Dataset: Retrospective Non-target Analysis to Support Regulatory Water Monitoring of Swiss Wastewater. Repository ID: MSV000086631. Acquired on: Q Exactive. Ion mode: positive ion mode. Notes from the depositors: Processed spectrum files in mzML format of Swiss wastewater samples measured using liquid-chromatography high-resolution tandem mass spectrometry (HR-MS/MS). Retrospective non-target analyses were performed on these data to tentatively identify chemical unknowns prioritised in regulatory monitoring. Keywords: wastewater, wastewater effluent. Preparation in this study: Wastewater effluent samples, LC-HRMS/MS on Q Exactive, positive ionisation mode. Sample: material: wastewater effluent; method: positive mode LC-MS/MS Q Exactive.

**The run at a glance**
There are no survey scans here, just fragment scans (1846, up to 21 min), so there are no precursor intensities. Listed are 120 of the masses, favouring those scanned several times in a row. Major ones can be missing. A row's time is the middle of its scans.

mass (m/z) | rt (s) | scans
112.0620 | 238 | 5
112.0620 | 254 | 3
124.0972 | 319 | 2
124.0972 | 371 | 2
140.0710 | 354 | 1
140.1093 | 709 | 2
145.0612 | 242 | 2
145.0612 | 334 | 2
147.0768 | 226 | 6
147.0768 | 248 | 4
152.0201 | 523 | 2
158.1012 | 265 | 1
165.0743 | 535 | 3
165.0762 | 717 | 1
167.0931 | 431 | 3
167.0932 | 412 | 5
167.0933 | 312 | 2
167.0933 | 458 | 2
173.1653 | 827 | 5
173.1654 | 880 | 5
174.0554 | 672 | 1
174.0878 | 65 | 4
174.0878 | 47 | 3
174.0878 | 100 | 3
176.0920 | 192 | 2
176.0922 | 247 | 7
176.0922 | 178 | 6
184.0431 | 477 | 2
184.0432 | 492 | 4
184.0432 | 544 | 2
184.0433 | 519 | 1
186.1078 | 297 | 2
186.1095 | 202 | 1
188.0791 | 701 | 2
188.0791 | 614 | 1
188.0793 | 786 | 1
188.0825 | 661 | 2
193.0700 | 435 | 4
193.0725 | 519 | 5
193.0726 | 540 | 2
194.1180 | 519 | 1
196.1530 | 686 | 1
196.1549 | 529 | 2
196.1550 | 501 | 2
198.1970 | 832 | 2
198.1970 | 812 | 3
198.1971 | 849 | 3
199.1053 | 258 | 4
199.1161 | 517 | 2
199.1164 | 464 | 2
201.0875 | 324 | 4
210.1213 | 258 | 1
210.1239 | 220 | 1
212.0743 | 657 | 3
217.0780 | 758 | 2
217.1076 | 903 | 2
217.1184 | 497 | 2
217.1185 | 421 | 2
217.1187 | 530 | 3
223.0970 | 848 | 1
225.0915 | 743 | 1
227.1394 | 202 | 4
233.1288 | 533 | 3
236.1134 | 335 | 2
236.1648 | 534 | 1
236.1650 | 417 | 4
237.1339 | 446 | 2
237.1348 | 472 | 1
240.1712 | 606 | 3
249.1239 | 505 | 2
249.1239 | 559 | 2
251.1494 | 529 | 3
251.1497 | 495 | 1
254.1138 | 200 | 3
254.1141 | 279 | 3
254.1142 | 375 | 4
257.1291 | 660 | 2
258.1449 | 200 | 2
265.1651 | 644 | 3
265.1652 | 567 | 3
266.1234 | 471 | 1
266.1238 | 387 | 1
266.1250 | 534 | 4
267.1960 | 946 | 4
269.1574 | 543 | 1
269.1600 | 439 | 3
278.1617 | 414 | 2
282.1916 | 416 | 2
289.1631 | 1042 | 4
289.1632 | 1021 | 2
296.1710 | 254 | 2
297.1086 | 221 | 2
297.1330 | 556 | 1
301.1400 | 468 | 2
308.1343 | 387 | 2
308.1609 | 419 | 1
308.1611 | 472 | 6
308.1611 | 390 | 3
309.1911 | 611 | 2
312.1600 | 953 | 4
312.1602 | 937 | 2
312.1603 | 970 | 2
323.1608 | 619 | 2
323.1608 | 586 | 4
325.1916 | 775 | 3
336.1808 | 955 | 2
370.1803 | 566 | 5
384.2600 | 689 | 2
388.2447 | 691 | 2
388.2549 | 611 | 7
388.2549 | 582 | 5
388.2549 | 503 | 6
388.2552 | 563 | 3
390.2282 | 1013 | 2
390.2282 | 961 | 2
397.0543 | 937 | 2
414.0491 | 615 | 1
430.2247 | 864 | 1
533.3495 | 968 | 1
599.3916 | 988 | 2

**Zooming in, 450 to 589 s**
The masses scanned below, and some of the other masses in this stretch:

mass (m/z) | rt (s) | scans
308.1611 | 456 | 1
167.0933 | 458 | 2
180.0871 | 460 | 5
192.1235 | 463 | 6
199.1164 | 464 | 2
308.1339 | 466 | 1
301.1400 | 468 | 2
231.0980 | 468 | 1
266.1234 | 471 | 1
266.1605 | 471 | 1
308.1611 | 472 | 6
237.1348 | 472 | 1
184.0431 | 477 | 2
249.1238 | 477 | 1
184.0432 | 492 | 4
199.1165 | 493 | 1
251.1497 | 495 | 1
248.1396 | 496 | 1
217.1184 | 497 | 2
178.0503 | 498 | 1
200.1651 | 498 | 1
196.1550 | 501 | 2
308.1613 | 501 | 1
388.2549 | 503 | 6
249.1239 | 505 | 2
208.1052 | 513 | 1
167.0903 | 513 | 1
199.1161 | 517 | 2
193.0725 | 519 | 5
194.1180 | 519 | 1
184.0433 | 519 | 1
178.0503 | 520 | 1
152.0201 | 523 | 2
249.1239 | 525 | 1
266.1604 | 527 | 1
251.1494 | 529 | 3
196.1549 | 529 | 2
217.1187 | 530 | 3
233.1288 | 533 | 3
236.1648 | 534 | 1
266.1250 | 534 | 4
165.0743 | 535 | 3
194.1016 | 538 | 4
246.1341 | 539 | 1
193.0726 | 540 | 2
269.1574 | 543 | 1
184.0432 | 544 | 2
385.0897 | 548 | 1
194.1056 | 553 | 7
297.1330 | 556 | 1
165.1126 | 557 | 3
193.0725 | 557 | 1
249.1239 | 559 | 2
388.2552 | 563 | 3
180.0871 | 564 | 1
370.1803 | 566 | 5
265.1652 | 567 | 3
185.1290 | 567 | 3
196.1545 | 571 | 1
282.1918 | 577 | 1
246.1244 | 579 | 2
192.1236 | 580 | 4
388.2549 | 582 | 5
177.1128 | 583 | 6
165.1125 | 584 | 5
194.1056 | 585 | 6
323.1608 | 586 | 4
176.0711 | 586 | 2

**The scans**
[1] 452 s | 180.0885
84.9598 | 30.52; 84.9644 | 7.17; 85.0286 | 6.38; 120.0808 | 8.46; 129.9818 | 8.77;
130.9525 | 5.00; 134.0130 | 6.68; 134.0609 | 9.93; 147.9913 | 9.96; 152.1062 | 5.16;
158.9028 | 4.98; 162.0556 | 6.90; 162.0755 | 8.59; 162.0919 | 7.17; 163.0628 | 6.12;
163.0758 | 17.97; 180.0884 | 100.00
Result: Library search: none. No formula scored well. Precursor loses NH3 to 163.0628. Small ions: 120.0808 C8H10N+.

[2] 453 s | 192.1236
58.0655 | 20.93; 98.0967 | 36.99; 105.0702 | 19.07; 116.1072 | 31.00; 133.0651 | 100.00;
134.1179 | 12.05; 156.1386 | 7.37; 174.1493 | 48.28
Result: Tentative composition C8H18NO4+. This spectrum alone may not be enough to confirm it.

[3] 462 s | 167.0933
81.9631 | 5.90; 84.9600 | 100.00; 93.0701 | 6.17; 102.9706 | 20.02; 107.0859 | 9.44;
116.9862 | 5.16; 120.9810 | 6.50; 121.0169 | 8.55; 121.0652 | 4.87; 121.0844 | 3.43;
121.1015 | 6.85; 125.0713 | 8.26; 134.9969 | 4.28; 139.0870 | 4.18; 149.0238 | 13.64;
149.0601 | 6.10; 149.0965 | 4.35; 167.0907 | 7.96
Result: Tentative composition C7H11N4O+. Much of the strong signal is not assigned to this ion.

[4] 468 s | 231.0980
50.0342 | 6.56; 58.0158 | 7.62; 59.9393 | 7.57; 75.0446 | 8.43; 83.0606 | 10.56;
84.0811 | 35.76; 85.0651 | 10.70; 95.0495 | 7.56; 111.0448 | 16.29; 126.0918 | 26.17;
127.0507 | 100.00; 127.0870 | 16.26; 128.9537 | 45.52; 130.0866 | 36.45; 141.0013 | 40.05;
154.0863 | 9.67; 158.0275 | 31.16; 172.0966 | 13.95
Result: Ion formula C9H15N2O5+; adduct and structure open. This scan alone may not settle the call. Estimated probability 0.95.

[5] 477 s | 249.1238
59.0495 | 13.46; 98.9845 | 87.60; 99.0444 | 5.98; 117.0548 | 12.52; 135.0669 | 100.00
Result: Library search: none. No formula scored well. Small ions: 117.0548 C5H9O3+, 99.0444 C5H7O2+, 59.0495 C3H7O+.

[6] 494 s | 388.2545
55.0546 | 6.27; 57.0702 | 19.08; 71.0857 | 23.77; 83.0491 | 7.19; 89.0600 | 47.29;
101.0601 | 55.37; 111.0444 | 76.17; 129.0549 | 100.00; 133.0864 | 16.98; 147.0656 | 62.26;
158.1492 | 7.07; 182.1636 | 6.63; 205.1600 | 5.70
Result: Probably not a sample metabolite as such: magnesium adduct ion, MgC18H38NO6+. Estimated probability 0.58.

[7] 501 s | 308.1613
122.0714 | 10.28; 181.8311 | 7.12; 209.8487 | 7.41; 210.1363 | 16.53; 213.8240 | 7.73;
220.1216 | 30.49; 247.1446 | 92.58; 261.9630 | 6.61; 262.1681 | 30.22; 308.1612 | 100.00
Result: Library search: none. Candidate ion formulas, none certain: C15H22N3O4+ 0.88. Top candidate: [M+H]+ of C15H21N3O4. Under C15H22N3O4+: fragment formulas: 247.1446 C14H19N2O2+, 122.0714 C6H8N3+.

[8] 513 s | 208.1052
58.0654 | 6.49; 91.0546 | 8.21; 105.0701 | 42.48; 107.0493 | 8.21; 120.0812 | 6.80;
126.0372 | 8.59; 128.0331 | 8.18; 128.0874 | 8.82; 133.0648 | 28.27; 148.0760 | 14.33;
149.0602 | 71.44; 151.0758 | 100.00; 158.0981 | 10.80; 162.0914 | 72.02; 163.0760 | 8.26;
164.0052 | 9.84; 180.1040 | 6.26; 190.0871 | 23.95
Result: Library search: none. No formula scored well. Small ions: 58.0654 C3H8N+.

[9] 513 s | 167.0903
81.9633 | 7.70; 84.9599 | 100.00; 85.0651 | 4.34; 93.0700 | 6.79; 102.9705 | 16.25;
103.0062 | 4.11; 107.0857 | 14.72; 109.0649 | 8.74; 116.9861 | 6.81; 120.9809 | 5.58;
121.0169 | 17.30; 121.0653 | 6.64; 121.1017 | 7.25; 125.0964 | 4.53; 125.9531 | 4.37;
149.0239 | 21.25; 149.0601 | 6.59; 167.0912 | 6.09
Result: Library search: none. No formula scored well. Small ions: 121.1017 C9H13+, 107.0857 C8H11+, 93.0700 C7H9+.

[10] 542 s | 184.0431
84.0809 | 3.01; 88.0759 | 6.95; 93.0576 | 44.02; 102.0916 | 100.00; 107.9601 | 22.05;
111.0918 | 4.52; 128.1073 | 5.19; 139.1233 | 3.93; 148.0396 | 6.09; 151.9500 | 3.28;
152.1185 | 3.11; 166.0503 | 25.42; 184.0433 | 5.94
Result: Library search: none. No formula scored well.

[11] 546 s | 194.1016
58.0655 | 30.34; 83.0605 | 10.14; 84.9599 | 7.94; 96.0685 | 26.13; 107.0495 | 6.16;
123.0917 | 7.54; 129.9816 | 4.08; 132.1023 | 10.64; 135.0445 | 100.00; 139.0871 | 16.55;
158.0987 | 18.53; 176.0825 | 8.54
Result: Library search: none. No formula scored well. Small ions: 132.1023 C6H14NO2+, 83.0605 C4H7N2+, 58.0655 C3H8N+.

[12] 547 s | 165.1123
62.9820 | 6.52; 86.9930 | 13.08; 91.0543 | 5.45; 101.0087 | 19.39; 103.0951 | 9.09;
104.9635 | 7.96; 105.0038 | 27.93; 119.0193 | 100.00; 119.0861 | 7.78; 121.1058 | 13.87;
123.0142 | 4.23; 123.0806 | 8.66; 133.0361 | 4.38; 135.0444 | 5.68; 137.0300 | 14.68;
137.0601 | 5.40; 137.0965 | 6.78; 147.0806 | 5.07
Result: Tentative composition C7H17O4+. This scan alone may not settle the call. Much of the strong signal is not assigned to this ion.

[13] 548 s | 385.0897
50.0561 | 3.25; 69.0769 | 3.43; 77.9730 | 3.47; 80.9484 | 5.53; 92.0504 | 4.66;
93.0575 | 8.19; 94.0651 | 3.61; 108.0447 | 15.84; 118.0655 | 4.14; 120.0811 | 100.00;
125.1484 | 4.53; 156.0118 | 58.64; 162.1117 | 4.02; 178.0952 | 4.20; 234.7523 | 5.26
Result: Peaks explained: 156.0118 C6H6NO2S+, 120.0811 C8H10N+, 118.0655 C8H8N+, 108.0447 C6H6NO+, 92.0504 C6H6N+. Tentative composition C16H21N2O5S2+. Estimated probability 0.64.
Candidates for C16H20N2O5S2 [M+H]+, with the chance of each: 4-[2-[2-(4-aminophenyl)sulfonylethoxy]ethylsulfonyl]aniline, Nc1ccc(S(=O)(=O)CCOCCS(=O)(=O)c2ccc(N)cc2)cc1 46%; not listed 54%

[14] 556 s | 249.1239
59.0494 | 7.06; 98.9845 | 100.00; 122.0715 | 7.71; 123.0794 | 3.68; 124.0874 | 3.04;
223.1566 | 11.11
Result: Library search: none. No formula scored well. Small ions: 59.0494 C3H7O+.

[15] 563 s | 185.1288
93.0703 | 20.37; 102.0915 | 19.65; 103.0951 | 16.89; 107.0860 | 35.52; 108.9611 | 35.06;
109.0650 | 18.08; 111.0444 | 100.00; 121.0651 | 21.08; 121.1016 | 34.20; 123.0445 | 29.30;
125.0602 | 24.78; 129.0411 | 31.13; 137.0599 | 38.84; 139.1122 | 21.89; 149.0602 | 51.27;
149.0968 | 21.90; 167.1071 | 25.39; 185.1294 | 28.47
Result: Peaks explained: 125.0602 C7H9O2+, 121.0651 C8H9O+, 111.0444 C6H7O2+, 107.0860 C8H11+, 102.0915 C5H12NO+, 93.0703 C7H9+. Tentative composition C9H17N2O2+. Estimated probability 0.89.

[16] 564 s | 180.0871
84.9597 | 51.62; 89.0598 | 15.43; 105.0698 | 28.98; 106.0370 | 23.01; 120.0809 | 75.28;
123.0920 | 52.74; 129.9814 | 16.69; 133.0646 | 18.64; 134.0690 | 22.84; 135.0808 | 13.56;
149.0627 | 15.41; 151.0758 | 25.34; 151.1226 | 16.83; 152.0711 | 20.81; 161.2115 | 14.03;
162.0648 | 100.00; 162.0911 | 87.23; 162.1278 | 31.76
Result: Tentative composition C6H14NO5+. This spectrum alone may not be enough to confirm it.

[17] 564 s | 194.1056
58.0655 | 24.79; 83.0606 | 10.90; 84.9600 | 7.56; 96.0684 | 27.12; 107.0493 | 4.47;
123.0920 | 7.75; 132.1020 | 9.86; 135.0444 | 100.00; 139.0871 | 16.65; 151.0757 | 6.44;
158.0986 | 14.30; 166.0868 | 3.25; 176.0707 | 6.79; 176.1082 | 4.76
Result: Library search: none. No formula scored well. Small ions: 139.0871 C7H11N2O+, 123.0920 C7H11N2+, 83.0606 C4H7N2+, 58.0655 C3H8N+.

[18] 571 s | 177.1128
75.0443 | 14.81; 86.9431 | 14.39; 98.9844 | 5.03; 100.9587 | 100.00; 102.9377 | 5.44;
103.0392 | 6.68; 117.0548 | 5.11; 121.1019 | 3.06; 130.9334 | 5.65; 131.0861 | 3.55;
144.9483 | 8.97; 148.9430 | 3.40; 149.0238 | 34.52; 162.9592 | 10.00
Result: Tentative composition C8H17O4+. This spectrum alone may not be enough to confirm it. Much of the strong signal is not assigned to this ion.

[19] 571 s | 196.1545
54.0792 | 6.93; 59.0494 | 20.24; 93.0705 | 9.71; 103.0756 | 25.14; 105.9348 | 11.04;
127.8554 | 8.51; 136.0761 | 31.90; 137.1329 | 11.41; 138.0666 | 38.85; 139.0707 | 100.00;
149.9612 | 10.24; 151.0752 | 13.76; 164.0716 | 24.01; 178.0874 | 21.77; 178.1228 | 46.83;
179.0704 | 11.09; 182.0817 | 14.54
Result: Assigned ions: 103.0756 C5H11O2+, 93.0705 C7H9+, 59.0494 C3H7O+. Ion formula C8H22NO4+; adduct and structure open.

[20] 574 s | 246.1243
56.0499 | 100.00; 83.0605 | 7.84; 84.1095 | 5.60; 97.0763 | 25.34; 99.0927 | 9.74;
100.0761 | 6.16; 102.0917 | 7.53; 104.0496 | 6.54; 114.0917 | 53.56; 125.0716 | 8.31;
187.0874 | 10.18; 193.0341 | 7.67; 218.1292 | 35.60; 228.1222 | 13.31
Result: Fragments: 218.1292 C12H16N3O+, 187.0874 C11H11N2O+, 114.0917 C6H12NO+, 99.0927 C5H11N2+, 97.0763 C5H9N2+, 56.0499 C3H6N+. [M+H]+ of C13H15N3O2; best candidate, uncertain: Cc1c(N(C)C=O)c(=O)n(-c2ccccc2)n1C. Estimated probability 0.59. Likely class: Azoles.
Candidates for C13H15N3O2 [M+H]+, with the chance of each: Cc1c(N(C)C=O)c(=O)n(-c2ccccc2)n1C 59%; CN(C)c1c(C=O)n(C)n(-c2ccccc2)c1=O 3%; not listed 38%

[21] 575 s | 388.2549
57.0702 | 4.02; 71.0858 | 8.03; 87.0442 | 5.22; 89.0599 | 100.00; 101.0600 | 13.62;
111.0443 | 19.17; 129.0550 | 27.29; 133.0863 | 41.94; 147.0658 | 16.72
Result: Assigned product ions: 133.0863 C6H13O3+, 89.0599 C4H9O2+. [M+NH4]+ of C16H34O9; probably Octaethylene glycol, OCCOCCOCCOCCOCCOCCOCCOCCO or a near isomer. Estimated probability 0.81. Likely class: Organooxygen compounds.
Candidates for C16H34O9 [M+NH4]+, with the chance of each: Octaethylene glycol, OCCOCCOCCOCCOCCOCCOCCOCCO 44%; not listed 56%

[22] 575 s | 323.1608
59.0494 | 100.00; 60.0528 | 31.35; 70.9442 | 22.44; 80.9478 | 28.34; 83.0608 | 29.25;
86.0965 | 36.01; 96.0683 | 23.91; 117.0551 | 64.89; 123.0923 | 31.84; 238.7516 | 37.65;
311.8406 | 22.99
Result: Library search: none. No formula scored well. Small ions: 123.0923 C7H11N2+, 117.0551 C5H9O3+, 86.0965 C5H12N+, 83.0608 C4H7N2+, 59.0494 C3H7O+.

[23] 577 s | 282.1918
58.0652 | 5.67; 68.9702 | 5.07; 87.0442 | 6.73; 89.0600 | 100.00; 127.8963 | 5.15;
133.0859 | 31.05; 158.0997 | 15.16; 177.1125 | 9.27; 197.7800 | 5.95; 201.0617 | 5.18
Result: Fragment formulas: 177.1125 C8H17O4+, 133.0859 C6H13O3+, 89.0600 C4H9O2+, 87.0442 C4H7O2+. [M+NH4]+ of C12H24O6, probably 18-Crown-6, C1COCCOCCOCCOCCOCCO1. Estimated probability 0.78. Likely class: Organooxygen compounds.
Candidates for C12H24O6 [M+NH4]+, with the chance of each: 18-Crown-6, C1COCCOCCOCCOCCOCCO1 78%; not listed 22%

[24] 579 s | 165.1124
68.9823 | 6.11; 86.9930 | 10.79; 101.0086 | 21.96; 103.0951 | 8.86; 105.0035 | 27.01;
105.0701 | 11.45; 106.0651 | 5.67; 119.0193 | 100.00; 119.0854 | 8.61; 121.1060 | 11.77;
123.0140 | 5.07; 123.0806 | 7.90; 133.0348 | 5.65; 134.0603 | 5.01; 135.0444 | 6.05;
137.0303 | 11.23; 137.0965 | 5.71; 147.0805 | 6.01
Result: Tentative composition C7H17O4+. This spectrum alone may not be enough to confirm it. Much of the strong signal is not assigned to this ion.

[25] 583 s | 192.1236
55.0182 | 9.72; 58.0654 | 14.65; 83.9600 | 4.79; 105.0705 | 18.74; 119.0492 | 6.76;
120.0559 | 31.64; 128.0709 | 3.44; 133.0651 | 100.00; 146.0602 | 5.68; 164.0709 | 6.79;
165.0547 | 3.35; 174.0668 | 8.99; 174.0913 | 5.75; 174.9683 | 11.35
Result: Tentative composition C8H18NO4+. This spectrum alone may not be enough to confirm it.

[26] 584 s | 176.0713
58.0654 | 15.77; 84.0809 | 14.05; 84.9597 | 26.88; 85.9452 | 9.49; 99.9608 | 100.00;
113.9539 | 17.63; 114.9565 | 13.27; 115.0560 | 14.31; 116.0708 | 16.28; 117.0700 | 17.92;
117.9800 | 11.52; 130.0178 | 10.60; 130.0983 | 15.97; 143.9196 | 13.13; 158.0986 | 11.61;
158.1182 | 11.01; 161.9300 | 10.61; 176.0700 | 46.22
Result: Tentative composition C10H10NO2+. This spectrum alone may not be enough to confirm it. Much of the strong signal is not assigned to this ion.

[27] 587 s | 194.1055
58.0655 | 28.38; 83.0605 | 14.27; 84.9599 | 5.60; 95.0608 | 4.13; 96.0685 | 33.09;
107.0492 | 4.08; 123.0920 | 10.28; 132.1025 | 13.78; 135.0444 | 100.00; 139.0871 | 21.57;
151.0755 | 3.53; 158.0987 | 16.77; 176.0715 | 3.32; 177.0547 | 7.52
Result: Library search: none. No formula scored well. Small ions: 139.0871 C7H11N2O+, 123.0920 C7H11N2+, 83.0605 C4H7N2+, 58.0655 C3H8N+.

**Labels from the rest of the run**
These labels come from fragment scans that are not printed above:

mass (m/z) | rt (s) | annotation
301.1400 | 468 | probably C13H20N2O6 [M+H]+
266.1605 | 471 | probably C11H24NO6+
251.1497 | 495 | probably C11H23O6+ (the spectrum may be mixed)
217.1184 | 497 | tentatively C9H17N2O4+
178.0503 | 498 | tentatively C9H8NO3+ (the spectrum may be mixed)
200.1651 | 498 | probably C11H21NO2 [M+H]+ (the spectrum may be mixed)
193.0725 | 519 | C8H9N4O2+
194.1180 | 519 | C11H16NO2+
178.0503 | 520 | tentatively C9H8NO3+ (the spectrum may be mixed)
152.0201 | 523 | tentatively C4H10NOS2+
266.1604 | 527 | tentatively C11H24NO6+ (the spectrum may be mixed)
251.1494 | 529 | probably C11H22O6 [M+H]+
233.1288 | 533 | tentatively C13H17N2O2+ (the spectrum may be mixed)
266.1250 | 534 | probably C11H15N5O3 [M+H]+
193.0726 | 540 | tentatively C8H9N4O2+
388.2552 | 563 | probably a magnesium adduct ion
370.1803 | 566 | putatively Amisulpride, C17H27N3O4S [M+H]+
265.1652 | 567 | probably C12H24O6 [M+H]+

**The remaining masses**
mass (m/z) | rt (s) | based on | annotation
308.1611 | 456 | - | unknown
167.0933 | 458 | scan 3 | tentatively C7H11N4O+ (the spectrum may be mixed)
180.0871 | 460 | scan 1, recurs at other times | unknown (perhaps background, or a peak's tail)
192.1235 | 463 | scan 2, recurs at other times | tentatively C8H18NO4+ (perhaps background, or a peak's tail)
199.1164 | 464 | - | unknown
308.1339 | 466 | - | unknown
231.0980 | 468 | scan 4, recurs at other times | probably C9H15N2O5+ (perhaps background, or a peak's tail)
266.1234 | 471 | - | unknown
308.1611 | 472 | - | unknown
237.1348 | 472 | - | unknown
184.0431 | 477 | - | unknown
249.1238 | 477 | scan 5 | unknown
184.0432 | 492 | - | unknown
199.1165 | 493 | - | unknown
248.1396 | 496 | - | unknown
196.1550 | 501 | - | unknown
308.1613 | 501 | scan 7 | unknown
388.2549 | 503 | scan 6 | probably a magnesium adduct ion
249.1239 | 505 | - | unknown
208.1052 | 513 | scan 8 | unknown
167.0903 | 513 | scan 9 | unknown
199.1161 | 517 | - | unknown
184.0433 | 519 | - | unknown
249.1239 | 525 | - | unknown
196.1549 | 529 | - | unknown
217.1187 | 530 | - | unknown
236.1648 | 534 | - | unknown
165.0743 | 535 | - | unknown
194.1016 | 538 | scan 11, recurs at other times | unknown (perhaps background, or a peak's tail)
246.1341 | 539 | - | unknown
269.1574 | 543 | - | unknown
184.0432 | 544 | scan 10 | unknown
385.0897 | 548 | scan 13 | tentatively C16H21N2O5S2+
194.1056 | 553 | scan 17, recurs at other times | unknown (perhaps background, or a peak's tail)
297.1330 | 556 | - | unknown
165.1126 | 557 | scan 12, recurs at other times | tentatively C7H17O4+ (the spectrum may be mixed) (perhaps background, or a peak's tail)
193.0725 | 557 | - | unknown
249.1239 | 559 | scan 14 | unknown
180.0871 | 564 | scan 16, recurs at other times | tentatively C6H14NO5+ (perhaps background, or a peak's tail)
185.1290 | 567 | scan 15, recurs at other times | tentatively C9H17N2O2+ (perhaps background, or a peak's tail)
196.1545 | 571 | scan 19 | probably C8H22NO4+
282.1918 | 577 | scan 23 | likely 18-Crown-6, C12H24O6 [M+NH4]+, usually a lab contaminant
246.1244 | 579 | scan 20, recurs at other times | tentatively Cc1c(N(C)C=O)c(=O)n(-c2ccccc2)n1C, C13H15N3O2 [M+H]+ (perhaps background, or a peak's tail)
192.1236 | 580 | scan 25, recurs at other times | tentatively C8H18NO4+ (perhaps background, or a peak's tail)
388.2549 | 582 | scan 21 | likely Octaethylene glycol or an isomer, C16H34O9 [M+NH4]+, usually a lab contaminant
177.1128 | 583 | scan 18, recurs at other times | tentatively C8H17O4+ (the spectrum may be mixed) (perhaps background, or a peak's tail)
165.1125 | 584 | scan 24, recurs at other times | tentatively C7H17O4+ (the spectrum may be mixed) (perhaps background, or a peak's tail)
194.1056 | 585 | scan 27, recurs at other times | unknown (perhaps background, or a peak's tail)
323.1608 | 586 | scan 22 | unknown
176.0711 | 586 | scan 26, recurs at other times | tentatively C10H10NO2+ (the spectrum may be mixed) (perhaps background, or a peak's tail)